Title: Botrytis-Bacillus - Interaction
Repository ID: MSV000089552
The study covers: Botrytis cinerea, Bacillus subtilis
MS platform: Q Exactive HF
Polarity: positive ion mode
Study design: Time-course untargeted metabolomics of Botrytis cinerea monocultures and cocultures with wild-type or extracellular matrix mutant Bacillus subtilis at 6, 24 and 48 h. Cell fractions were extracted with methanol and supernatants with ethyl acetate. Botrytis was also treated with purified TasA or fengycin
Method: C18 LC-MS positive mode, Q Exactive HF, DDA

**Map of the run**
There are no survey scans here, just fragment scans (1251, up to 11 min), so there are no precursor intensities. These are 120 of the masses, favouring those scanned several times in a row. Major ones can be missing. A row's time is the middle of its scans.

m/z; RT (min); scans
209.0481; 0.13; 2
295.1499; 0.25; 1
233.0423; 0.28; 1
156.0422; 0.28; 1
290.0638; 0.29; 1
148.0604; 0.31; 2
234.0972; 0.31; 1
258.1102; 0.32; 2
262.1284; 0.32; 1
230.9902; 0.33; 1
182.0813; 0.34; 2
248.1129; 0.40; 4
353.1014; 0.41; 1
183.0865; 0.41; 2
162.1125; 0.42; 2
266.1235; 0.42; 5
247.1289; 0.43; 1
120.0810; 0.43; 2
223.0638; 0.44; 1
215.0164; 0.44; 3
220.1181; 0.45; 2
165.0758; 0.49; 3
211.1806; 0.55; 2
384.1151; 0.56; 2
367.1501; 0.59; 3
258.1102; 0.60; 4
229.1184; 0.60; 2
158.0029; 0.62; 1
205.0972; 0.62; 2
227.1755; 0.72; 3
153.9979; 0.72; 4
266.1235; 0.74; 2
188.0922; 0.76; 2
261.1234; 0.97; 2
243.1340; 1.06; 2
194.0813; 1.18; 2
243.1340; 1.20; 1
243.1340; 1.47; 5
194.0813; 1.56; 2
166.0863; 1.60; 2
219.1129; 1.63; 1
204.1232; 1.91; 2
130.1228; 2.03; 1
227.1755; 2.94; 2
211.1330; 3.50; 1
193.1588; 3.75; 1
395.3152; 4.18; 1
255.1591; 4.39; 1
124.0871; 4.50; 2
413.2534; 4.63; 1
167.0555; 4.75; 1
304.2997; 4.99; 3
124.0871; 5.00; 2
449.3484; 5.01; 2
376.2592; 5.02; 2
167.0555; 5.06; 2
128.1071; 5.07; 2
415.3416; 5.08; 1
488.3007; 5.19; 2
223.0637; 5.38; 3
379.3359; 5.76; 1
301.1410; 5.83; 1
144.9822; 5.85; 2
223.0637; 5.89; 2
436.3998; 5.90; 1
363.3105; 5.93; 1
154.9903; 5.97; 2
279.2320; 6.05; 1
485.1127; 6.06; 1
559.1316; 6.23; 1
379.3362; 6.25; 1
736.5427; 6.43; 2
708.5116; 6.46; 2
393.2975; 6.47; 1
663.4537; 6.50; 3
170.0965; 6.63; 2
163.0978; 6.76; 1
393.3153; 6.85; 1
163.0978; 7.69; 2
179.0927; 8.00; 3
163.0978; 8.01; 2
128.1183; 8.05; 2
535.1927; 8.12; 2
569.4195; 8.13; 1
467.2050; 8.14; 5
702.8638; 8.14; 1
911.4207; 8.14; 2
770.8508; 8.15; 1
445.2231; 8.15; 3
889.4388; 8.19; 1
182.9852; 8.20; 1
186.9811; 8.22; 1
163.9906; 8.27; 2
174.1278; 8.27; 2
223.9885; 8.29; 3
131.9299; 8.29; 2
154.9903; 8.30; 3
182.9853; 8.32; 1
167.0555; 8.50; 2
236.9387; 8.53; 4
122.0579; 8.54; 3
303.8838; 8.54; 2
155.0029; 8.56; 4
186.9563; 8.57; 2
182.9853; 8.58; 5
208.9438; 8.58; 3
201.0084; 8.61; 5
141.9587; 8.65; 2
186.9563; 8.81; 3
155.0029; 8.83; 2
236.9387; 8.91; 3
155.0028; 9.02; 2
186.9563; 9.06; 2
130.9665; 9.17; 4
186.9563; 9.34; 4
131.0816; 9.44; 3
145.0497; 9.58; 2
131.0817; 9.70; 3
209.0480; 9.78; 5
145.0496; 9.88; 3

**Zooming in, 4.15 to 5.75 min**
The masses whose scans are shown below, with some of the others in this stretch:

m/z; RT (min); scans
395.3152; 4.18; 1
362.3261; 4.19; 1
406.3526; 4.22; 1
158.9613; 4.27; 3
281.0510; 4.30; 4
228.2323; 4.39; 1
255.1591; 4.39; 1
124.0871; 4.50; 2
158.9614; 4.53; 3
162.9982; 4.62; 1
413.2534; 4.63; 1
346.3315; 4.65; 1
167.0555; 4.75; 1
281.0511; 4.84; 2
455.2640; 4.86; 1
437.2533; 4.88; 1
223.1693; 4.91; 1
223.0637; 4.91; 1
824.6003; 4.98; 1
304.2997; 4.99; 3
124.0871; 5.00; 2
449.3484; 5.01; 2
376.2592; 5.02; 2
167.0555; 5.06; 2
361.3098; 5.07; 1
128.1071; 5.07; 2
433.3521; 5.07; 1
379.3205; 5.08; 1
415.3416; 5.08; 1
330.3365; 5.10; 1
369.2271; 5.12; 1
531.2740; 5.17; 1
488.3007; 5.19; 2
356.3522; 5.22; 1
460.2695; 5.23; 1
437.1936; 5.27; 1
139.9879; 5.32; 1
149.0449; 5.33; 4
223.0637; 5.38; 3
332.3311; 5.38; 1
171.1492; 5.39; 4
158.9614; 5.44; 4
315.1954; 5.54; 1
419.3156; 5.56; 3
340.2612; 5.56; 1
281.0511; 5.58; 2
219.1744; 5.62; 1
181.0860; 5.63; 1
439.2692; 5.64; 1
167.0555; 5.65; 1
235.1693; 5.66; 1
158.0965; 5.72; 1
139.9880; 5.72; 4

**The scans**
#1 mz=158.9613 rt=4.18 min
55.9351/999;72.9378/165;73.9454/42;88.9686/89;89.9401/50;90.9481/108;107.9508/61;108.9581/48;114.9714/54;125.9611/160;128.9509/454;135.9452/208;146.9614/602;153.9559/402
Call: Likely inorganic or metal-containing ion.

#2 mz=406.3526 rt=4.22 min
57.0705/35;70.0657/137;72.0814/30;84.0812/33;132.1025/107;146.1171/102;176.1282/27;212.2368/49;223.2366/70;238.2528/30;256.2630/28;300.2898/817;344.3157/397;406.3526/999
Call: Tentatively CCCCCCCCCCCCN(CCOCCO)CCOCCOCCO or a related isomer (C22H47NO5, [M+H]+).
Assigned peaks:
  57.0705 C4H9+
  70.0657 C4H8N+
  84.0812 C5H10N+
  132.1025 C6H14NO2+
  146.1171 C7H16NO2+
  212.2368 C14H30N+ (C8H18O5 lost)
  300.2898 C18H38NO2+ (C4H10O3 lost)
  344.3157 C20H42NO3+ (C2H6O2 lost)
  406.3526 C22H48NO5+ precursor

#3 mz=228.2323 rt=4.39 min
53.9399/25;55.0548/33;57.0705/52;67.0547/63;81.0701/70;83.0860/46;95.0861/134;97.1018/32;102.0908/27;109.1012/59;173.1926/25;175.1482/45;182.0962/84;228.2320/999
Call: C14H30NO+; most likely C14H29NO as [M+H]+. No structure assigned.
Assigned peaks:
  55.0548 C4H7+ (C10H23NO lost)
  57.0705 C4H9+ (C10H21NO lost)
  67.0547 C5H7+
  81.0701 C6H9+
  83.0860 C6H11+ (C8H19NO lost)
  95.0861 C7H11+
  97.1018 C7H13+ (C7H17NO lost)
  102.0908 C5H12NO+ (C9H18 lost)
  109.1012 C8H13+
  228.2320 C14H30NO+ precursor

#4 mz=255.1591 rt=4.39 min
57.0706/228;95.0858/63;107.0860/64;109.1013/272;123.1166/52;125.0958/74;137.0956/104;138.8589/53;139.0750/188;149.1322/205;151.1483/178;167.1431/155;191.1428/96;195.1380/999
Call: C14H23O4+; most likely C14H22O4 as [M+H]+. No structure assigned.
Assigned peaks:
  57.0706 C4H9+ (C10H14O4 lost)
  95.0858 C7H11+ (C7H12O4 lost)
  107.0860 C8H11+ (C6H12O4 lost)
  109.1013 C8H13+ (C6H10O4 lost)
  123.1166 C9H15+ (C5H8O4 lost)
  125.0958 C8H13O+ (C6H10O3 lost)
  137.0956 C9H13O+ (C5H10O3 lost)
  139.0750 C8H11O2+ (C6H12O2 lost)
  149.1322 C11H17+ (C3H6O4 lost)
  151.1483 C11H19+ (C3H4O4 lost)
  167.1431 C11H19O+ (C3H4O3 lost)
  191.1428 C13H19O+ (CH2O2 + H2O lost)
  195.1380 C12H19O2+ (C2H4O2 lost)

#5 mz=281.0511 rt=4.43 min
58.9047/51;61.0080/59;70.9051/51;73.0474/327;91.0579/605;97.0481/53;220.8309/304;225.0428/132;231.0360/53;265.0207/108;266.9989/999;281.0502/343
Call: Likely siloxane background ion.

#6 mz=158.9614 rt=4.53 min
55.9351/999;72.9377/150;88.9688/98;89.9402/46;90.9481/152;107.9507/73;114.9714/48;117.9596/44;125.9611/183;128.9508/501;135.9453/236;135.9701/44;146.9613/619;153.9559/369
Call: Likely salt cluster ion.

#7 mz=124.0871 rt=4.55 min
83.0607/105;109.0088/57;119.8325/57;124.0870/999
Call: Tentative composition C6H10N3+.

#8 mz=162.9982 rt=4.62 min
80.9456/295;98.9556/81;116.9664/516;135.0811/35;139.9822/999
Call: Likely inorganic or metal-containing ion.

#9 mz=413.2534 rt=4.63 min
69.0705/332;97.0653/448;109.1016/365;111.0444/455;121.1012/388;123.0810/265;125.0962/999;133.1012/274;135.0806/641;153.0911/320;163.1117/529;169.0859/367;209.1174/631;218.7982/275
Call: C22H37O7+; most likely C22H36O7 as [M+H]+. No structure assigned.
Assigned peaks:
  69.0705 C5H9+
  97.0653 C6H9O+
  109.1016 C8H13+
  111.0444 C6H7O2+
  121.1012 C9H13+
  123.0810 C8H11O+
  125.0962 C8H13O+
  133.1012 C10H13+
  135.0806 C9H11O+
  153.0911 C9H13O2+
  163.1117 C11H15O+
  169.0859 C9H13O3+
  209.1174 C12H17O3+

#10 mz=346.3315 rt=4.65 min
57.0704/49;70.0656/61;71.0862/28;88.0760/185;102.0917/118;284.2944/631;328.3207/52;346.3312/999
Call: Tentatively 2-[2-(2-hydroxyethoxy)ethyl-tetradecylamino]ethanol, CCCCCCCCCCCCCCN(CCO)CCOCCO or a related isomer (C20H43NO3, [M+H]+). Class: Organonitrogen compounds.
Assigned peaks:
  57.0704 C4H9+
  70.0656 C4H8N+
  71.0862 C5H11+
  88.0760 C4H10NO+
  102.0917 C5H12NO+
  284.2944 C18H38NO+ (C2H6O2 lost)
  328.3207 C20H42NO2+ (H2O lost)
  346.3312 C20H44NO3+ precursor

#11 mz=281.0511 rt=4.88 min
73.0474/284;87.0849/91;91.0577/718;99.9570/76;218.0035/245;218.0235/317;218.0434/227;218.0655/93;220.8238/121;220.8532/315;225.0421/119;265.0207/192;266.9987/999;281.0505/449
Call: Likely siloxane background ion. This scan alone may not settle the call.

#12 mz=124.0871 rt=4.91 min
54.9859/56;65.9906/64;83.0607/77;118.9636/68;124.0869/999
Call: Tentative composition C6H10N3+.

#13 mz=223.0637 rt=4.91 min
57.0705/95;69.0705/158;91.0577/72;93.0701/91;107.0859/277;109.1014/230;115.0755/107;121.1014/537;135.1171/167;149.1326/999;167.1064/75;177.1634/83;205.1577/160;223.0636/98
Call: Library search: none. No confident formula. Small ions: 115.0755 C6H11O2+, 107.0859 C8H11+, 93.0701 C7H9+, 69.0705 C5H9+.

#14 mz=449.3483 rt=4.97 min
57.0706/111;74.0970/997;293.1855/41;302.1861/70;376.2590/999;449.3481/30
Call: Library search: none. Candidate ion formulas, none certain: C25H45N4O3+ 0.22. Small ions: 74.0970 C4H12N+.

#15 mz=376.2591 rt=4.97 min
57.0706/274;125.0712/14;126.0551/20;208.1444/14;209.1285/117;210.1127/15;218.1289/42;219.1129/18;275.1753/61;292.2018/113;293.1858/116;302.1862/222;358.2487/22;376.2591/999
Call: [M+H]+ of C21H33N3O3, probably CC(C)(C)C(=O)Nc1cc(NC(=O)C(C)(C)C)cc(NC(=O)C(C)(C)C)c1.
Assigned peaks:
  57.0706 C4H9+
  125.0712 C6H9N2O+
  126.0551 C6H8NO2+
  208.1444 C11H18N3O+ (C10H16O2 lost)
  209.1285 C11H17N2O2+ (C10H17NO lost)
  210.1127 C11H16NO3+ (C10H18N2 lost)
  218.1289 C12H16N3O+ (C9H18O2 lost)
  219.1129 C12H15N2O2+ (C9H19NO lost)
  275.1753 C16H23N2O2+ (C5H11NO lost)
  292.2018 C16H26N3O2+ (C5H8O lost)
  293.1858 C16H25N2O3+ (C5H9N lost)
  302.1862 C17H24N3O2+ (C4H10O lost)
  358.2487 C21H32N3O2+ (H2O lost)
  376.2591 C21H34N3O3+ precursor
Structure candidates for C21H33N3O3 [M+H]+, most likely first:
  CC(C)(C)C(=O)Nc1cc(NC(=O)C(C)(C)C)cc(NC(=O)C(C)(C)C)c1 75%
  other 25%

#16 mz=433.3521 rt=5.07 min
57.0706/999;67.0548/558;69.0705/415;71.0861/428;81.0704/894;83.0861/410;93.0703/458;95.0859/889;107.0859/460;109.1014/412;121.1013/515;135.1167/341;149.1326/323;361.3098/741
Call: C24H49O6+; most likely C24H48O6 as [M+H]+. No structure assigned.
Assigned peaks:
  57.0706 C4H9+
  67.0548 C5H7+
  69.0705 C5H9+
  71.0861 C5H11+
  81.0704 C6H9+
  83.0861 C6H11+
  93.0703 C7H9+
  95.0859 C7H11+
  107.0859 C8H11+
  109.1014 C8H13+
  121.1013 C9H13+
  135.1167 C10H15+
  149.1326 C11H17+
  361.3098 C24H41O2+
Structure candidates for C24H48O6 [M+H]+, most likely first:
  CCCCCCCC(O)C(O)CCC(O)C(O)CCCCCCCCCCC(=O)O (in silico) 6%
  Tetrasclerol F, CCCCCCCCCC(O)C(O)CCC(O)C(O)CCCCCCCCC(=O)O 4%
  other 90%

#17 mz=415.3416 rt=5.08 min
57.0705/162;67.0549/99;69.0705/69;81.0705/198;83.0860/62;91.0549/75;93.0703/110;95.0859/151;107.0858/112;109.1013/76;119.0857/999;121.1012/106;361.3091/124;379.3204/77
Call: Appears at about the same time as scan 16, and the two masses fit one molecule, C24H48O6, as [M+H]+ there and [M+H-H2O]+ here. The ion is then C24H47O5+.
Assigned peaks:
  57.0705 C4H9+
  67.0549 C5H7+
  69.0705 C5H9+
  81.0705 C6H9+
  83.0860 C6H11+
  91.0549 C7H7+
  93.0703 C7H9+
  95.0859 C7H11+
  107.0858 C8H11+
  109.1013 C8H13+
  119.0857 C9H11+
  121.1012 C9H13+
  379.3204 C24H43O3+ (2 H2O lost)

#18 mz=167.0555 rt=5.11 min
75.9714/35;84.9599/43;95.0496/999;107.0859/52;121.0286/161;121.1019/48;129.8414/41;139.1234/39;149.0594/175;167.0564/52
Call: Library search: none. No confident formula.

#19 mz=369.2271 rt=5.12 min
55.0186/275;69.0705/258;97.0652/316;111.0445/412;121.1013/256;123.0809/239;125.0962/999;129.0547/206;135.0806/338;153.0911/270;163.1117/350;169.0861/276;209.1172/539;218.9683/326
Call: C20H33O6+; most likely C20H32O6 as [M+H]+. No structure assigned.
Assigned peaks:
  55.0186 C3H3O+
  69.0705 C5H9+
  97.0652 C6H9O+
  111.0445 C6H7O2+
  121.1013 C9H13+
  123.0809 C8H11O+
  125.0962 C8H13O+
  129.0547 C6H9O3+
  135.0806 C9H11O+
  153.0911 C9H13O2+
  163.1117 C11H15O+
  169.0861 C9H13O3+
  209.1172 C12H17O3+ (C8H16O3 lost)

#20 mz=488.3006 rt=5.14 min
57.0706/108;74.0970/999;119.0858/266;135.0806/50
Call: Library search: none. Candidate ion formulas, none certain: C28H42NO6+ 0.74. If C28H42NO6+: assigned ions: 135.0806 C9H11O+, 119.0858 C9H11+, 74.0970 C4H12N+, 57.0706 C4H9+.

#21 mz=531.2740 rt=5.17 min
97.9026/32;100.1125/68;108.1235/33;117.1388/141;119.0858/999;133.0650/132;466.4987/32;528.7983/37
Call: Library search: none. Candidate ion formulas, none certain: C25H43N2O8S+ 0.58. If C25H43N2O8S+: assigned ions: 133.0650 C9H9O+, 119.0858 C9H11+, 117.1388 C6H17N2+, 100.1125 C6H14N+.

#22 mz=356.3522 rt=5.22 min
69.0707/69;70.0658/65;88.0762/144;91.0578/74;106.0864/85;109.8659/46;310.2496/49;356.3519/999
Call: Tentative composition C22H46NO2+.
Assigned peaks:
  69.0707 C5H9+
  70.0658 C4H8N+
  88.0762 C4H10NO+
  106.0864 C4H12NO2+
  356.3519 C22H46NO2+ precursor
Structure candidates for C22H45NO2 [M+H]+, most likely first:
  n-oleyldiethanolamine, CCCCCCCCC=CCCCCCCCCN(CCO)CCO 16%
  other 84%

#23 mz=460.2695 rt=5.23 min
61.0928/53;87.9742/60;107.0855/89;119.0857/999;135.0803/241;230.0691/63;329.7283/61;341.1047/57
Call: Composition C26H38NO6+; not identified further. This scan alone may not settle the call.
Assigned peaks:
  107.0855 C8H11+
  119.0857 C9H11+
  135.0803 C9H11O+

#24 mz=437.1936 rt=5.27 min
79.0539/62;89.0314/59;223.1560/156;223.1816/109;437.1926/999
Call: Composition C24H30NaO6+; not identified further. This scan alone may not settle the call.

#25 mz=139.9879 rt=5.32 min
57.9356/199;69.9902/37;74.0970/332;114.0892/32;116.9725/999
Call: Likely inorganic or metal-containing ion.

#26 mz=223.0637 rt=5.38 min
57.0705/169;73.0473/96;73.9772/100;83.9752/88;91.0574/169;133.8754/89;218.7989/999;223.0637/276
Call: Likely metal adduct ion. This scan alone may not settle the call.

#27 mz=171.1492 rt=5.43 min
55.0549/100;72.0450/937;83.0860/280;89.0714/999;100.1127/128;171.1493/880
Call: C9H19N2O+; most likely C9H18N2O as [M+H]+. No structure assigned.
Assigned peaks:
  55.0549 C4H7+ (C5H12N2O lost)
  72.0450 C3H6NO+ (C6H13N lost)
  83.0860 C6H11+ (C3H8N2O lost)
  89.0714 C3H9N2O+ (C6H10 lost)
  100.1127 C6H14N+ (C3H5NO lost)
  171.1493 C9H19N2O+ precursor
Structure candidates for C9H18N2O [M+H]+, most likely first:
  3-Cyclohexyl-1,1-dimethylurea, CN(C)C(=O)NC1CCCCC1 28%
  other 72%

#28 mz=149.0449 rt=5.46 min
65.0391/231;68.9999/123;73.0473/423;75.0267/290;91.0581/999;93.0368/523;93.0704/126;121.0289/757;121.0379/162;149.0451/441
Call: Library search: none. No confident formula.

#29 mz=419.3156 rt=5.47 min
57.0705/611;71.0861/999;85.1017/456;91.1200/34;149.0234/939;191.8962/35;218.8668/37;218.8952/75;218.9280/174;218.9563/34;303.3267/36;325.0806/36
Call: C26H43O4+; most likely C26H42O4 as [M+H]+. No structure assigned. Class: Benzene and substituted derivatives.
Assigned peaks:
  57.0705 C4H9+
  71.0861 C5H11+
  85.1017 C6H13+
  149.0234 C8H5O3+

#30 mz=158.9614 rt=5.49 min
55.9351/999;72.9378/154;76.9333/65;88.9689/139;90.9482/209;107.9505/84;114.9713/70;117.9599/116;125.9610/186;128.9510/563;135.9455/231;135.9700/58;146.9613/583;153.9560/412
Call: Likely salt cluster ion.

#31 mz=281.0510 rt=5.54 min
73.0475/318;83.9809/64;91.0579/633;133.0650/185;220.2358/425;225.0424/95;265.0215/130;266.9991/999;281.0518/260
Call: Likely siloxane background ion.

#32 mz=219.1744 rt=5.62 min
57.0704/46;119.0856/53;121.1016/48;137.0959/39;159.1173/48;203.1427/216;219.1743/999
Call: C15H23O+; most likely C15H22O as [M+H]+. No structure assigned.
Assigned peaks:
  57.0704 C4H9+ (C11H14O lost)
  119.0856 C9H11+ (C6H12O lost)
  121.1016 C9H13+ (C6H10O lost)
  137.0959 C9H13O+ (C6H10 lost)
  159.1173 C12H15+ (C3H8O lost)
  203.1427 C14H19O+ (CH4 lost)
  219.1743 C15H23O+ precursor
Structure candidates for C15H22O [M+H]+, most likely first:
  Turmerone, CC(C)=CC(=O)CC(C)C1=CCC(C)=CC1 28%
  Tumerone, CC(C)=CC(=O)CC(C)C1=CC=C(C)CC1 4%
  CC1=C2CC3(C(C)C)CC3C2(C)CCC1=O 4%
  other 64%

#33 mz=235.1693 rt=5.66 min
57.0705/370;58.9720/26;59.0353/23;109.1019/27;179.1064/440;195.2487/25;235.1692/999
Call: Tentatively 3,5-Ditert-butyl-4-hydroxybenzaldehyde, CC(C)(C)c1cc(C=O)cc(C(C)(C)C)c1O (C15H22O2, [M+H]+).
Assigned peaks:
  57.0705 C4H9+ (C11H14O2 lost)
  109.1019 C8H13+ (C7H10O2 lost)
  179.1064 C11H15O2+ (C4H8 lost)
  235.1692 C15H23O2+ precursor
Structure candidates for C15H22O2 [M+H]+, most likely first:
  3,5-Ditert-butyl-4-hydroxybenzaldehyde, CC(C)(C)c1cc(C=O)cc(C(C)(C)C)c1O 65%
  3,5-Di-tert-butylsalicylaldehyde, CC(C)(C)c1cc(C=O)c(O)c(C(C)(C)C)c1 9%
  other 26%

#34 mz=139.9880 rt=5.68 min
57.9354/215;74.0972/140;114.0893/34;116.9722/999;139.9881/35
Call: Likely inorganic or metal-containing ion. This scan alone may not settle the call.

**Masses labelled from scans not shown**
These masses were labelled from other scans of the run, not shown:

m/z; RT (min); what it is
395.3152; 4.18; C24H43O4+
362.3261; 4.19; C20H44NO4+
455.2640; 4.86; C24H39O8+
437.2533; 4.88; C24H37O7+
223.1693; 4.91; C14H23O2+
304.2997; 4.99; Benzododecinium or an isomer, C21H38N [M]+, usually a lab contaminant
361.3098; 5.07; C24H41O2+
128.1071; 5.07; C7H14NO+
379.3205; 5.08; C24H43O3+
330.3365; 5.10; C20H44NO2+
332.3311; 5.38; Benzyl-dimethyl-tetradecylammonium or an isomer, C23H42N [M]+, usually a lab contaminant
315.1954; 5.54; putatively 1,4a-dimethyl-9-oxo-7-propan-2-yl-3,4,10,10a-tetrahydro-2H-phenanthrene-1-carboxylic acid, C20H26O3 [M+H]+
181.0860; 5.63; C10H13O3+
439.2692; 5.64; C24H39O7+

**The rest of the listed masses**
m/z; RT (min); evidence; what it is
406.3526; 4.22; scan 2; tentatively CCCCCCCCCCCCN(CCOCCO)CCOCCOCCO or an isomer, C22H47NO5 [M+H]+, usually a lab contaminant
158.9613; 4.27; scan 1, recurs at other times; probably an inorganic or metal-containing ion (perhaps background, or a peak's tail)
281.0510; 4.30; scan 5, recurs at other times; probably a siloxane background ion (perhaps background, or a peak's tail)
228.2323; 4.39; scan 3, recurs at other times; probably C14H29NO [M+H]+ (perhaps background, or a peak's tail)
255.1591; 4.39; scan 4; probably C14H22O4 [M+H]+
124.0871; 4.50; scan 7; tentatively C6H10N3+
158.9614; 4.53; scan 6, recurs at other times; probably a salt cluster ion (perhaps background, or a peak's tail)
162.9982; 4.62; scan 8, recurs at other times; probably an inorganic or metal-containing ion (perhaps background, or a peak's tail)
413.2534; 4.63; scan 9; probably C22H36O7 [M+H]+
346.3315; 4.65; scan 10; tentatively 2-[2-(2-hydroxyethoxy)ethyl-tetradecylamino]ethanol or an isomer, C20H43NO3 [M+H]+, usually a lab contaminant
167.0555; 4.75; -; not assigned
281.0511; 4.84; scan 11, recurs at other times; probably a siloxane background ion (perhaps background, or a peak's tail)
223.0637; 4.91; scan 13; not assigned
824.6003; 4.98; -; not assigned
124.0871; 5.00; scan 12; tentatively C6H10N3+
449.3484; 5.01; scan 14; not assigned
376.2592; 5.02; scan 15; likely CC(C)(C)C(=O)Nc1cc(NC(=O)C(C)(C)C)cc(NC(=O)C(C)(C)C)c1, C21H33N3O3 [M+H]+, usually a lab contaminant
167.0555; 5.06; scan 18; not assigned
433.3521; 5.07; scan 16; probably C24H48O6 [M+H]+
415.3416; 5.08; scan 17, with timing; probably [M+H-H2O]+ of the molecule that gives 433.3521 (C24H48O6)
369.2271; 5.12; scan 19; probably C20H32O6 [M+H]+
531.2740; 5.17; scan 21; not assigned
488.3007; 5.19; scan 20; not assigned
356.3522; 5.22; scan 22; tentatively C22H46NO2+
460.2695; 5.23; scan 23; probably C26H38NO6+
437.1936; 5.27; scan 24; probably C24H30NaO6+
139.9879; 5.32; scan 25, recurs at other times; probably an inorganic or metal-containing ion (perhaps background, or a peak's tail)
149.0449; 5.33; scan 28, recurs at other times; not assigned (perhaps background, or a peak's tail)
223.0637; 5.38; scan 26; probably a metal adduct ion
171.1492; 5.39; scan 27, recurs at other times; probably C9H18N2O [M+H]+ (perhaps background, or a peak's tail)
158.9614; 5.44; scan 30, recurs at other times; probably a salt cluster ion (perhaps background, or a peak's tail)
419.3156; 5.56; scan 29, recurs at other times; probably C26H42O4 [M+H]+ (perhaps background, or a peak's tail)
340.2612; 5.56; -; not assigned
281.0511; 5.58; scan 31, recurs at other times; probably a siloxane background ion (perhaps background, or a peak's tail)
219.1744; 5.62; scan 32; probably C15H22O [M+H]+
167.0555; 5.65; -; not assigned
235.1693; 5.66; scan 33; tentatively 3,5-Ditert-butyl-4-hydroxybenzaldehyde, C15H22O2 [M+H]+, usually a lab contaminant
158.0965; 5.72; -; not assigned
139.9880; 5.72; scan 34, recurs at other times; probably an inorganic or metal-containing ion (perhaps background, or a peak's tail)

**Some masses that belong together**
- At 5.07 min, 2 masses probably come from one molecule, C24H48O6: 433.3521 [M+H]+ and 415.3416 [M+H-H2O]+.